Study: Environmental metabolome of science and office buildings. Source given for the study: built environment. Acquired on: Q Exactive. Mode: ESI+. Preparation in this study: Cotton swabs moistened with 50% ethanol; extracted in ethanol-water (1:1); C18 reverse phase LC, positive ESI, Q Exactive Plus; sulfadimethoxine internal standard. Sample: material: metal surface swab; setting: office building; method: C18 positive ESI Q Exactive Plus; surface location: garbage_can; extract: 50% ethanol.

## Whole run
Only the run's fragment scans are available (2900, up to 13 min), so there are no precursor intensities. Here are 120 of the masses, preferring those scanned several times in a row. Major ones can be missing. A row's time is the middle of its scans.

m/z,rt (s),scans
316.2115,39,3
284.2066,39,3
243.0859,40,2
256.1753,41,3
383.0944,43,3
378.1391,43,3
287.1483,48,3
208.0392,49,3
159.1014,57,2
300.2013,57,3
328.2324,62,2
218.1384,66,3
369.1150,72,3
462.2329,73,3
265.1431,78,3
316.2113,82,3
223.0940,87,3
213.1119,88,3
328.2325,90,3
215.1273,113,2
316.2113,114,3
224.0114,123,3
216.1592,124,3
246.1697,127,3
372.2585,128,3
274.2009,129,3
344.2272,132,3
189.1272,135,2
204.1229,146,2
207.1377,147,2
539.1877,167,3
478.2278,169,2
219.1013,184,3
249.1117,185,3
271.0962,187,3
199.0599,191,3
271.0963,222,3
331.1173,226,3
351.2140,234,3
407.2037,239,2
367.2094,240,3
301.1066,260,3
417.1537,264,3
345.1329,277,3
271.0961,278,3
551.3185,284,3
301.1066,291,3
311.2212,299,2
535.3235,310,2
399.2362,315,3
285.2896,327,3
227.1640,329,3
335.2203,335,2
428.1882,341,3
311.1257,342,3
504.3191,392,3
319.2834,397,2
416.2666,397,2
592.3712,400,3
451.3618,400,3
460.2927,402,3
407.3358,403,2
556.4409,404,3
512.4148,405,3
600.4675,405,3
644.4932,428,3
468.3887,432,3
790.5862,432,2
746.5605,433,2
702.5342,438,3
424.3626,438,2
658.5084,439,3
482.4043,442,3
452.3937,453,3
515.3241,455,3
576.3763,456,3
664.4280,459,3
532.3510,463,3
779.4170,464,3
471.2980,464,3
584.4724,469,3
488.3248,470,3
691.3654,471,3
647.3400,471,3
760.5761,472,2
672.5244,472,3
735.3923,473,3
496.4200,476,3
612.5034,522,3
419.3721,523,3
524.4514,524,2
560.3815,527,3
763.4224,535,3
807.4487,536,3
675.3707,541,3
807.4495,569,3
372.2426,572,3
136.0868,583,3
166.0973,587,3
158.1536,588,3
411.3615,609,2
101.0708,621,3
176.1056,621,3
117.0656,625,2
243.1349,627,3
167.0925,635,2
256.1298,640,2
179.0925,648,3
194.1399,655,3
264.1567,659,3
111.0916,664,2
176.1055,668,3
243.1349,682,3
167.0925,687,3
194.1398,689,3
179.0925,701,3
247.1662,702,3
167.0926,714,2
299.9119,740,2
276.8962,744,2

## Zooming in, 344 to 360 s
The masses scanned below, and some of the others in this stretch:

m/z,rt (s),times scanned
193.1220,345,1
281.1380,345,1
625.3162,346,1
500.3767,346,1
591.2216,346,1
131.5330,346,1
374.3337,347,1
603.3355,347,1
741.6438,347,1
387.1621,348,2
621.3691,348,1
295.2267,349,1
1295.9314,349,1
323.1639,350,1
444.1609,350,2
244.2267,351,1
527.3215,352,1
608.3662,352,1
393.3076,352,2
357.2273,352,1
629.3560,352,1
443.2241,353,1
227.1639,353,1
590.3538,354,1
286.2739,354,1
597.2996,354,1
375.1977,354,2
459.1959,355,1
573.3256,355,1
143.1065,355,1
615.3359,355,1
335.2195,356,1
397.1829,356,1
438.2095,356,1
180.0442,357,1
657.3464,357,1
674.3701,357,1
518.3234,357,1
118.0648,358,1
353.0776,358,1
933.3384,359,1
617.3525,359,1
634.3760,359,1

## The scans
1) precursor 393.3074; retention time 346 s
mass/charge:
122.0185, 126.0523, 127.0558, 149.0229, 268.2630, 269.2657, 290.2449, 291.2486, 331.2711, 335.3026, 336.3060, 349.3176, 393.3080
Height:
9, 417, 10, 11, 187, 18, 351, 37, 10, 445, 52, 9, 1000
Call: Likely Myristamidopropyl betaine, CCCCCCCCCCCCCC(=O)NCCC[N+](C)(C)CC(=O)[O-] or a close isomer (C21H42N2O3, [M+Na]+). Likely class: Carboxylic acids and derivatives.
Peaks: 126.0523: C4H9NNaO2+ | 268.2630: C17H34NO+ | 290.2449: C17H33NNaO+ | 335.3026: C19H40N2NaO+ (C2H2O2 lost) | 393.3080: C21H42N2NaO3+ (precursor)

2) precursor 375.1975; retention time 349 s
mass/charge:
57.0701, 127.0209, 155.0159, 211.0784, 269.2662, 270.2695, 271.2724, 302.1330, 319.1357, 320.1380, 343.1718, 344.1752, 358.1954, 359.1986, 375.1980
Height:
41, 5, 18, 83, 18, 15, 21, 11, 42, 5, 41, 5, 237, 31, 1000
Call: C22H31O3S+; most likely C22H30O3S as [M+H]+. No structure assigned. Likely class: Benzene and substituted derivatives.
Ranked candidates for C22H30O3S [M+H]+: Cc1cc(O)c(C(C)(C)C)cc1S(=O)c1cc(C(C)(C)C)c(O)cc1C (0.36) | Cc1cc(S(=O)c2cc(C)c(O)c(C(C)(C)C)c2)cc(C(C)(C)C)c1O (0.18) | not listed (0.46)
Peaks: 57.0701: C4H9+ | 155.0159: C7H7O2S+ | 211.0784: C11H15O2S+ | 319.1357: C18H23O3S+ (C4H8 lost) | 343.1718: C21H27O2S+ (CH4O lost) | 358.1954: C22H30O2S+• | 375.1980: C22H31O3S+ (precursor)

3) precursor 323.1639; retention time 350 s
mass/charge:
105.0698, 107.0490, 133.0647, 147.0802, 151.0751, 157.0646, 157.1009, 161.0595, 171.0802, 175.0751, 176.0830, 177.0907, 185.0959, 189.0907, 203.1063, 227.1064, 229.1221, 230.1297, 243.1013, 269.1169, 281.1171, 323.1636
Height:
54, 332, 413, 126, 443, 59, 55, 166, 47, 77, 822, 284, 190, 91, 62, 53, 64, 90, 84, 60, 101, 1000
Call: Ion formula probably C21H23O3+. Another ion of the same compound would help confirm this.
Peaks: 105.0698: C8H9+ | 107.0490: C7H7O+ | 133.0647: C9H9O+ | 147.0802: C10H11O+ | 151.0751: C9H11O2+ | 157.0646: C11H9O+ | 157.1009: C12H13+ | 161.0595: C10H9O2+ | 171.0802: C12H11O+ | 175.0751: C11H11O2+ | 176.0830: C11H12O2+• | 177.0907: C11H13O2+ | 185.0959: C13H13O+ | 189.0907: C12H13O2+ | 203.1063: C13H15O2+ | 227.1064: C15H15O2+ (C6H8O lost) | 229.1221: C15H17O2+ (C6H6O lost) | 230.1297: C15H18O2+• | 243.1013: C15H15O3+ (C6H8 lost) | 269.1169: C17H17O3+ (C4H6 lost) | 281.1171: C18H17O3+ (C3H6 lost) | 323.1636: C21H23O3+ (precursor)

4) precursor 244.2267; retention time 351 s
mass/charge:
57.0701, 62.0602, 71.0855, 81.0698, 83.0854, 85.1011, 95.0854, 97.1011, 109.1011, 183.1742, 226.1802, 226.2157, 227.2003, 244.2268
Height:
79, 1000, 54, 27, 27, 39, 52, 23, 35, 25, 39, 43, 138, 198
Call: Level 2: N-lauroylethanolamine | C14H29NO2 | [M+H]+ | C(CCCC)CCCCCCC(=O)NCCO Lipid shorthand: NAE 12:0. Chain isomers are possible. Class: Organonitrogen compounds.
Peaks: 57.0701: C4H9+ | 62.0602: C2H8NO+ | 71.0855: C5H11+ | 81.0698: C6H9+ | 95.0854: C7H11+ | 109.1011: C8H13+ | 183.1742: C12H23O+ (C2H7NO lost) | 226.2157: C14H28NO+ (H2O lost) | 227.2003: C14H27O2+ (NH3 lost) | 244.2268: C14H30NO2+ (precursor)

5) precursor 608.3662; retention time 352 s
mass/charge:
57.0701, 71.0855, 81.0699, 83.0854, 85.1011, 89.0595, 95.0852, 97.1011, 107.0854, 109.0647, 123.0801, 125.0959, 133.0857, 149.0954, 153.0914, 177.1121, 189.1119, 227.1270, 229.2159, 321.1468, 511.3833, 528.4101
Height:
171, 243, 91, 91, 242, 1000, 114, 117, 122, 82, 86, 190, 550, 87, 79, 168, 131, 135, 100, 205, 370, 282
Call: Candidate ion formulas, none certain: C29H55ClN3O8+ 0.11. Losses from the precursor: SO3 to 528.4101. Small ions: 149.0954 C10H13O+, 133.0857 C6H13O3+, 125.0959 C8H13O+, 123.0801 C8H11O+, 109.0647 C7H9O+, 107.0854 C8H11+, 97.1011 C7H13+, 95.0852 C7H11+, 89.0595 C4H9O2+, 85.1011 C6H13+, 83.0854 C6H11+, 81.0699 C6H9+, 71.0855 C5H11+, 57.0701 C4H9+.

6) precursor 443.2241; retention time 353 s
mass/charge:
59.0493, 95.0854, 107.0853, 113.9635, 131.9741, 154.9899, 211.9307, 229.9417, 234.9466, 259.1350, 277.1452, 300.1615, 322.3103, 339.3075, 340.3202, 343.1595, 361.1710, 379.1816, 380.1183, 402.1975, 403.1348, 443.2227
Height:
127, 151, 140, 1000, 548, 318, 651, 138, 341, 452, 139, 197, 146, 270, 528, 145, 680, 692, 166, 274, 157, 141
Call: Small ions: 107.0853 C8H11+, 95.0854 C7H11+, 59.0493 C3H7O+.

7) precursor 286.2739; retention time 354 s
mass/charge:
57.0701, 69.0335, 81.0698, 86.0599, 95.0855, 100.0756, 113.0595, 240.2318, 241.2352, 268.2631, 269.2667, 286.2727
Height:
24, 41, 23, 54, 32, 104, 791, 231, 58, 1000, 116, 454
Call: C17H36NO2+; most likely C17H35NO2 as [M+H]+. No structure assigned.
Peaks: 69.0335: C4H5O+ | 86.0599: C4H8NO+ | 100.0756: C5H10NO+ | 113.0595: C6H9O2+ | 240.2318: C15H30NO+ (C2H6O lost) | 268.2631: C17H34NO+ (H2O lost) | 286.2727: C17H36NO2+ (precursor)

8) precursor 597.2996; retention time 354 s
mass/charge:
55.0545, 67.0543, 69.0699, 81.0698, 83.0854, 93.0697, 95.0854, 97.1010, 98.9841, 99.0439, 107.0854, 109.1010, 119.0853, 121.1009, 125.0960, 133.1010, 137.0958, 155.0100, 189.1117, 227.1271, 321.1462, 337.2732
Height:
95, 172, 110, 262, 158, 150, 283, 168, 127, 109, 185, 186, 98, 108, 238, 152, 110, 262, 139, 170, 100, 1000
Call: A weak lead: LPI 18:2, C27H49O12P, [M+H]+.
Peaks: 55.0545: C4H7+ | 67.0543: C5H7+ | 69.0699: C5H9+ | 81.0698: C6H9+ | 83.0854: C6H11+ | 93.0697: C7H9+ | 95.0854: C7H11+ | 97.1010: C7H13+ | 98.9841: H4O4P+ | 99.0439: C5H7O2+ | 107.0854: C8H11+ | 109.1010: C8H13+ | 119.0853: C9H11+ | 121.1009: C9H13+ | 125.0960: C8H13O+ | 133.1010: C10H13+ | 137.0958: C9H13O+ | 155.0100: C3H8O5P+ | 189.1117: C9H17O4+ | 227.1271: C12H19O4+ | 321.1462: C14H26O6P+ | 337.2732: C21H37O3+

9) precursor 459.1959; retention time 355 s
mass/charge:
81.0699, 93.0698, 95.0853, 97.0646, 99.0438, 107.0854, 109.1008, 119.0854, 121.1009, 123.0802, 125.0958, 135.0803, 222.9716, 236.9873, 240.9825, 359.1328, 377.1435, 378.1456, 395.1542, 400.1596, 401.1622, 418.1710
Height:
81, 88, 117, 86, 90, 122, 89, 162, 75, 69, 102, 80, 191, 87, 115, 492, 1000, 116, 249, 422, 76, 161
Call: Candidate ion formulas, none certain: C20H31N2O10+ 0.43. Small ions: 135.0803 C9H11O+, 125.0958 C8H13O+, 123.0802 C8H11O+, 121.1009 C9H13+, 119.0854 C9H11+, 109.1008 C8H13+, 107.0854 C8H11+, 99.0438 C5H7O2+, 97.0646 C6H9O+, 95.0853 C7H11+, 93.0698 C7H9+, 81.0699 C6H9+.

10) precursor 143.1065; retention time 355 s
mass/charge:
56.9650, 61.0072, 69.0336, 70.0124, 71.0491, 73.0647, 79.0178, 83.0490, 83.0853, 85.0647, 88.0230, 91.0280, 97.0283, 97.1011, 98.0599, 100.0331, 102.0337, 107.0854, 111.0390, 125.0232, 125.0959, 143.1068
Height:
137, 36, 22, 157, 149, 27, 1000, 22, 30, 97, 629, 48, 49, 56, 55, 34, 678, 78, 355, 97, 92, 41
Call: C8H15O2+; most likely C8H14O2 as [M+H]+. No structure assigned. Some main peaks are unassigned, so the spectrum may be mixed.

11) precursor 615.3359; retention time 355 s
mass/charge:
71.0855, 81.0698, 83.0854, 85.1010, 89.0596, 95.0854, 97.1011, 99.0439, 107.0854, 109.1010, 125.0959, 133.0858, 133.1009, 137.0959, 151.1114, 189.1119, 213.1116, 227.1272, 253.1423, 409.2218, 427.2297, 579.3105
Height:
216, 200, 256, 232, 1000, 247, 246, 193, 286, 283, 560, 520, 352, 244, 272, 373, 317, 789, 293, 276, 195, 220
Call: C31H51O12+; most likely C31H50O12 as [M+H]+. No structure assigned. A better scan would help confirm this.
Peaks: 71.0855: C5H11+ | 81.0698: C6H9+ | 83.0854: C6H11+ | 85.1010: C6H13+ | 89.0596: C4H9O2+ | 95.0854: C7H11+ | 97.1011: C7H13+ | 99.0439: C5H7O2+ | 107.0854: C8H11+ | 109.1010: C8H13+ | 125.0959: C8H13O+ | 133.0858: C6H13O3+ | 133.1009: C10H13+ | 137.0959: C9H13O+ | 151.1114: C10H15O+ | 189.1119: C9H17O4+ | 213.1116: C11H17O4+ | 227.1272: C12H19O4+ | 253.1423: C14H21O4+ | 409.2218: C22H33O7+

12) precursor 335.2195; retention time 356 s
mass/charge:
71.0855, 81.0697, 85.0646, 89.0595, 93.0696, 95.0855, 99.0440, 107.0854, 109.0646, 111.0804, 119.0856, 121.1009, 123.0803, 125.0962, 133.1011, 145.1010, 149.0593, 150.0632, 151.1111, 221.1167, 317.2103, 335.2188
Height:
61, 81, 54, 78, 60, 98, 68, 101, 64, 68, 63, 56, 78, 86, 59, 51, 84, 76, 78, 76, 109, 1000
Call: Small ions: 151.1111 C10H15O+, 145.1010 C11H13+, 133.1011 C10H13+, 125.0962 C8H13O+, 123.0803 C8H11O+, 121.1009 C9H13+, 119.0856 C9H11+, 111.0804 C7H11O+, 109.0646 C7H9O+, 107.0854 C8H11+, 99.0440 C5H7O2+, 95.0855 C7H11+, 93.0696 C7H9+, 89.0595 C4H9O2+, 85.0646 C5H9O+, 81.0697 C6H9+, 71.0855 C5H11+.

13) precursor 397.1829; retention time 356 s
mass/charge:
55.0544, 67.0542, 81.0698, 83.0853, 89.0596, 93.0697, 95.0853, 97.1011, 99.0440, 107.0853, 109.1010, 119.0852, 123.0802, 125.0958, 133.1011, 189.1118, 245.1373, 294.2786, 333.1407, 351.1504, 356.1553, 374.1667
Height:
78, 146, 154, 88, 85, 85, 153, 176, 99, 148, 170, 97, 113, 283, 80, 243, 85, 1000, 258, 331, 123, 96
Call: Ion formula probably C18H30NaO8+. Possibly formed in the source.

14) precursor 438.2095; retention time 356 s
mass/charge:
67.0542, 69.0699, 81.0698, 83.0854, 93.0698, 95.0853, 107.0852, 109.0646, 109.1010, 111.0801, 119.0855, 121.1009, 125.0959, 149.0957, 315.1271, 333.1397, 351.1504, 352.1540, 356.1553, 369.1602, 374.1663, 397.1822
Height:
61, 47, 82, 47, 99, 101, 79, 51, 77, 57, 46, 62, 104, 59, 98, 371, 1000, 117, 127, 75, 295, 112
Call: Small ions: 149.0957 C10H13O+, 125.0959 C8H13O+, 121.1009 C9H13+, 111.0801 C7H11O+, 109.1010 C8H13+, 109.0646 C7H9O+, 107.0852 C8H11+, 95.0853 C7H11+, 93.0698 C7H9+, 81.0698 C6H9+, 67.0542 C5H7+.

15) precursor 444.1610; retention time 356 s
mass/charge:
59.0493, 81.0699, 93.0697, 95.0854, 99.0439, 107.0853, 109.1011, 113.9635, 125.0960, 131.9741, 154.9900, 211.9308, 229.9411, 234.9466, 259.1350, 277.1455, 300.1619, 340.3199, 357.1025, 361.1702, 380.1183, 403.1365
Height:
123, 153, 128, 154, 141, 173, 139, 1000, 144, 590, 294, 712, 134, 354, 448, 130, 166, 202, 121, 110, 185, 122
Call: Small ions: 125.0960 C8H13O+, 109.1011 C8H13+, 107.0853 C8H11+, 99.0439 C5H7O2+, 95.0854 C7H11+, 93.0697 C7H9+, 81.0699 C6H9+, 59.0493 C3H7O+.

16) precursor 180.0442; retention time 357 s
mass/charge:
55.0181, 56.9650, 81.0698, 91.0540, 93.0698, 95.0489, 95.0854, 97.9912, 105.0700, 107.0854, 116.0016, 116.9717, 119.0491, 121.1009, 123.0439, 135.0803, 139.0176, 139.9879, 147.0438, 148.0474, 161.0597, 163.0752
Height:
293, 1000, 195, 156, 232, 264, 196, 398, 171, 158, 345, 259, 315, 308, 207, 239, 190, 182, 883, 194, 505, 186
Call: Small ions: 105.0700 C8H9+, 55.0181 C3H3O+.

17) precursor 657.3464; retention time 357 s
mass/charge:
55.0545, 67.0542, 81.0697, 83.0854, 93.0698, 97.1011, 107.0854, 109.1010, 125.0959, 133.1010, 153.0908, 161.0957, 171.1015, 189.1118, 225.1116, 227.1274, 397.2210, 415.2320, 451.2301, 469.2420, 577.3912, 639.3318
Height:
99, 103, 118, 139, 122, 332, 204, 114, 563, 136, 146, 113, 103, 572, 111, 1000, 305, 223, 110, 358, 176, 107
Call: C33H53O13+; most likely C33H52O13 as [M+H]+. No structure assigned. Likely class: Carboxylic acids and derivatives.
Peaks: 55.0545: C4H7+ | 67.0542: C5H7+ | 81.0697: C6H9+ | 83.0854: C6H11+ | 93.0698: C7H9+ | 97.1011: C7H13+ | 107.0854: C8H11+ | 109.1010: C8H13+ | 125.0959: C8H13O+ | 133.1010: C10H13+ | 153.0908: C9H13O2+ | 161.0957: C11H13O+ | 171.1015: C9H15O3+ | 189.1118: C9H17O4+ | 225.1116: C12H17O4+ | 227.1274: C12H19O4+ | 397.2210: C21H33O7+ | 415.2320: C21H35O8+ | 469.2420: C24H37O9+

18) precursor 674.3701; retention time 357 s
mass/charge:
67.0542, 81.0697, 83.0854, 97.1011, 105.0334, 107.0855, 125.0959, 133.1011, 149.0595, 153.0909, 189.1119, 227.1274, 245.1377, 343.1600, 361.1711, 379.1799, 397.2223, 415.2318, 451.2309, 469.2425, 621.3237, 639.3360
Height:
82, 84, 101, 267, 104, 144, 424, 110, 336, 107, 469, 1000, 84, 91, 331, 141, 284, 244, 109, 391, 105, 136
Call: Candidate ion formulas, none certain: C31H57NNaO13+ 0.12. Small ions: 153.0909 C9H13O2+, 133.1011 C10H13+, 125.0959 C8H13O+, 107.0855 C8H11+, 97.1011 C7H13+, 83.0854 C6H11+, 81.0697 C6H9+, 67.0542 C5H7+.

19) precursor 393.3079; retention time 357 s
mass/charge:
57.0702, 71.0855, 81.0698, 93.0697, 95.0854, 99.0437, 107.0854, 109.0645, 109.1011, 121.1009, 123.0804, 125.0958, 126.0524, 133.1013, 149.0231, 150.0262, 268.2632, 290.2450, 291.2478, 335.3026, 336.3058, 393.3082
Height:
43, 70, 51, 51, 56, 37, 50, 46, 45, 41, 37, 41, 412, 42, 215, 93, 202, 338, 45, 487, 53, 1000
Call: Likely Myristamidopropyl betaine, CCCCCCCCCCCCCC(=O)NCCC[N+](C)(C)CC(=O)[O-] or a close isomer (C21H42N2O3, [M+Na]+). Another ion of the same compound would help confirm this.
Peaks: 57.0702: C4H9+ | 71.0855: C5H11+ | 81.0698: C6H9+ | 93.0697: C7H9+ | 95.0854: C7H11+ | 99.0437: C5H7O2+ | 107.0854: C8H11+ | 109.0645: C7H9O+ | 109.1011: C8H13+ | 121.1009: C9H13+ | 123.0804: C8H11O+ | 125.0958: C8H13O+ | 126.0524: C4H9NNaO2+ | 133.1013: C10H13+ | 268.2632: C17H34NO+ | 290.2450: C17H33NNaO+ | 335.3026: C19H40N2NaO+ (C2H2O2 lost) | 393.3082: C21H42N2NaO3+ (precursor)

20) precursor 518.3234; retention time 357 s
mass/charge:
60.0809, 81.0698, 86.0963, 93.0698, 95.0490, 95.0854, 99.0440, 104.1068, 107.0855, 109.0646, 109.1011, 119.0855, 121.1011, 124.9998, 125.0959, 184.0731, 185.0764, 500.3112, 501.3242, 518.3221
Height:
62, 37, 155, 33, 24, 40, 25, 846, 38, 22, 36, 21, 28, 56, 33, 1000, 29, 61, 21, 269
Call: lysophosphatidylcholine; LPC 18:3; C26H48NO7P; [M+H]+.
Peaks: 60.0809: C3H10N+ | 86.0963: C5H12N+ | 104.1068: C5H14NO+ | 124.9998: C2H6O4P+ | 184.0731: C5H15NO4P+ | 518.3221: C26H49NO7P+ (precursor)

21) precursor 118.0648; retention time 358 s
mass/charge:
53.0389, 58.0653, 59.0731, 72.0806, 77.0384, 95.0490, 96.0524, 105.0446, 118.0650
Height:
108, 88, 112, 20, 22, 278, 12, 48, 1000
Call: Ion formula probably C8H8N+.

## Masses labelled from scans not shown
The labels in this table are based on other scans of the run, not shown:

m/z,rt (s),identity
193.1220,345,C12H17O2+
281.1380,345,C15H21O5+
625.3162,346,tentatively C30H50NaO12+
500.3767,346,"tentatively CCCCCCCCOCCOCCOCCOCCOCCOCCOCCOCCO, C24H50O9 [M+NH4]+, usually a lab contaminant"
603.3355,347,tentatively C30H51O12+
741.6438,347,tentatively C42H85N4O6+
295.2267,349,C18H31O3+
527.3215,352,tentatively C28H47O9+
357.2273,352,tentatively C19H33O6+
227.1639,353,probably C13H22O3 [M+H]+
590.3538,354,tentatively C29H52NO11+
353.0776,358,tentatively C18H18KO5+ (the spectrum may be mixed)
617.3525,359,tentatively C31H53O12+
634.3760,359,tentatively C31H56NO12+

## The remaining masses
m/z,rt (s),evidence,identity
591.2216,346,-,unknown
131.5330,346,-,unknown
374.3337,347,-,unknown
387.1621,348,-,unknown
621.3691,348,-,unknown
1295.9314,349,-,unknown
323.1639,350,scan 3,tentatively C21H23O3+
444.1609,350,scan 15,unknown
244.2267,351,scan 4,"putatively N-lauroylethanolamine or an isomer, C14H29NO2 [M+H]+"
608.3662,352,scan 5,unknown
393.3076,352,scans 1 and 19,"likely Myristamidopropyl betaine or an isomer, C21H42N2O3 [M+Na]+, usually a lab contaminant"
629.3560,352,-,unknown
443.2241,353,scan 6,unknown
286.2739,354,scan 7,probably C17H35NO2 [M+H]+
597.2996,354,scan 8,"tentatively LPI 18:2, C27H49O12P [M+H]+"
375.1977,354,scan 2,probably C22H30O3S [M+H]+
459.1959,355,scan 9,unknown
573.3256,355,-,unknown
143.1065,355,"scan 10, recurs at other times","probably C8H14O2 [M+H]+ (the spectrum may be mixed) (perhaps background, or a peak's tail)"
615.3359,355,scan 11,probably C31H50O12 [M+H]+
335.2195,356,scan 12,unknown
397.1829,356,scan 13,tentatively C18H30NaO8+
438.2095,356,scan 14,unknown
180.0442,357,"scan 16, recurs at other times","unknown (perhaps background, or a peak's tail)"
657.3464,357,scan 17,probably C33H52O13 [M+H]+
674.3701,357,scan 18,unknown
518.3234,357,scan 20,"LPC 18:3, C26H48NO7P [M+H]+"
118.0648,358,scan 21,tentatively C8H8N+
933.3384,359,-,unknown